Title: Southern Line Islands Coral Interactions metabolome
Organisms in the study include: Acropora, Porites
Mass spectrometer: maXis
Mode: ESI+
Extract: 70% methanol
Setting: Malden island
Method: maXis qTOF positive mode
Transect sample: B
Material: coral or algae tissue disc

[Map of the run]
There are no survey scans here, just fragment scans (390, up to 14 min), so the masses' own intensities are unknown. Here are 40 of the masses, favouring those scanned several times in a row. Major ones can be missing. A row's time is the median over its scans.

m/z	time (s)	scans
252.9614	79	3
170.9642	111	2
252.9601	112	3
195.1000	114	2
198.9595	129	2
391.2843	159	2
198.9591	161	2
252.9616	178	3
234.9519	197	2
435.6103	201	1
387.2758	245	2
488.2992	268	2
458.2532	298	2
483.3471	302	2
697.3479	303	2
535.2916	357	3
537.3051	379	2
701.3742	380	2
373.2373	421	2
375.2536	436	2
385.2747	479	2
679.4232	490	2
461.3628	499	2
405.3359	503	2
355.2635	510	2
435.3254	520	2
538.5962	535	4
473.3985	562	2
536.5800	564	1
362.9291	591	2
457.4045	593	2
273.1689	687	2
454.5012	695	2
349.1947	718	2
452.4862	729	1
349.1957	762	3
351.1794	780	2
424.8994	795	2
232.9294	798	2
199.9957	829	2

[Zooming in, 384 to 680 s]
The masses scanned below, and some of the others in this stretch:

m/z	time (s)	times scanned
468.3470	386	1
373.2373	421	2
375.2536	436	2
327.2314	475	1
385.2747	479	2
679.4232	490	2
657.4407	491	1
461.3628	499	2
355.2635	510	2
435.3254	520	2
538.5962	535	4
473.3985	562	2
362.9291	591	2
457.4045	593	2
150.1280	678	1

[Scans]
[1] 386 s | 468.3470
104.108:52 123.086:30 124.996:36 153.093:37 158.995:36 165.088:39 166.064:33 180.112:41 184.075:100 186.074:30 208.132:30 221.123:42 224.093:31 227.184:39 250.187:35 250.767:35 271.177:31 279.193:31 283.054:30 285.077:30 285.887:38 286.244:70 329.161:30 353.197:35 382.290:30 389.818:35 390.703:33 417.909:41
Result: Ion formula probably C23H51NO6P+. This spectrum alone may not be enough to confirm it. Some main peaks are unassigned, so the spectrum may be mixed.

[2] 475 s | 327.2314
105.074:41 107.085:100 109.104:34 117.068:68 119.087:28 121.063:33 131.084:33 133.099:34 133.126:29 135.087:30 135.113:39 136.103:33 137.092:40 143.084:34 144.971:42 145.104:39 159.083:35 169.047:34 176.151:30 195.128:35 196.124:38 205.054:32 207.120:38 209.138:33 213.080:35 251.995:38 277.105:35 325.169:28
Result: Fragments: 143.084 C11H11+, 117.068 C9H9+, 107.085 C8H11+. Ion formula probably C22H31O2+. Some main peaks are unassigned, so the spectrum may be mixed.

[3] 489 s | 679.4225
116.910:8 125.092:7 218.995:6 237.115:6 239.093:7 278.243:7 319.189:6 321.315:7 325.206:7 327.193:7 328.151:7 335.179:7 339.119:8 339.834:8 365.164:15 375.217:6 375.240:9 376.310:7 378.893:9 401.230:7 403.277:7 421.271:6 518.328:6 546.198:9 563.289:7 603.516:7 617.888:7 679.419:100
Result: Ion formula probably C39H60NaO8+. Another ion of the same compound would help confirm this.

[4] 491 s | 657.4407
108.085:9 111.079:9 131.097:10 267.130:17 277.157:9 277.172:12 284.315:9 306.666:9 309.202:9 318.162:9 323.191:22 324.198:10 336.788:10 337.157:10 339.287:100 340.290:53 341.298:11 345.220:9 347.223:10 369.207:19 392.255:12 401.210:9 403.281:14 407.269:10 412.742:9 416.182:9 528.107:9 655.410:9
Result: [M+H]+ of C39H60O8; best candidate, uncertain: CC(C)(C)c1cc(CCC(=O)OCC(CO)(CO)COC(=O)CCc2cc(C(C)(C)C)c(O)c(C(C)(C)C)c2)cc(C(C)(C)C)c1O. This scan alone may not settle the call.
Candidates for C39H60O8 [M+H]+, with the chance of each: CC(C)(C)c1cc(CCC(=O)OCC(CO)(CO)COC(=O)CCc2cc(C(C)(C)C)c(O)c(C(C)(C)C)c2)cc(C(C)(C)C)c1O (0.55) | CC(C)(C)c1cc(CCC(=O)OCC(C)(COC(=O)CCc2cc(C(C)(C)C)c(O)c(C(C)(C)C)c2)C(O)O)cc(C(C)(C)C)c1O (0.05) | none of these (0.40)

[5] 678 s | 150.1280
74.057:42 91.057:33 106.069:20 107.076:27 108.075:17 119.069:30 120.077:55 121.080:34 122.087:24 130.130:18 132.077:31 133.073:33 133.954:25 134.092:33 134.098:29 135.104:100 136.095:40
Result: Composition C10H16N+; not identified further. Some main peaks are unassigned, so the spectrum may be mixed.

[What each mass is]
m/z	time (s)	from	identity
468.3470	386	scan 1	tentatively C23H51NO6P+ (the spectrum may be mixed)
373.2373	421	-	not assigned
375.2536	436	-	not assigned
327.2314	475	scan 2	tentatively C22H31O2+ (the spectrum may be mixed)
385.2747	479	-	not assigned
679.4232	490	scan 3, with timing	probably [M+Na]+ of the molecule that gives 657.4407 (C39H60O8), usually a lab contaminant
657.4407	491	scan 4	tentatively CC(C)(C)c1cc(CCC(=O)OCC(CO)(CO)COC(=O)CCc2cc(C(C)(C)C)c(O)c(C(C)(C)C)c2)cc(C(C)(C)C)c1O, C39H60O8 [M+H]+, usually a lab contaminant
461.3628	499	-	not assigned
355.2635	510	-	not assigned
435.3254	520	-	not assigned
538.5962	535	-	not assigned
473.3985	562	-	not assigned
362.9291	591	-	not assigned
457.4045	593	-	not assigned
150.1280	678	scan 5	probably C10H16N+ (the spectrum may be mixed)

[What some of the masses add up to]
- At 491 s, 2 masses probably come from one molecule, tentatively CC(C)(C)c1cc(CCC(=O)OCC(CO)(CO)COC(=O)CCc2cc(C(C)(C)C)c(O)c(C(C)(C)C)c2)cc(C(C)(C)C)c1O (C39H60O8), usually a lab contaminant: 657.4407 [M+H]+ and 679.4232 [M+Na]+.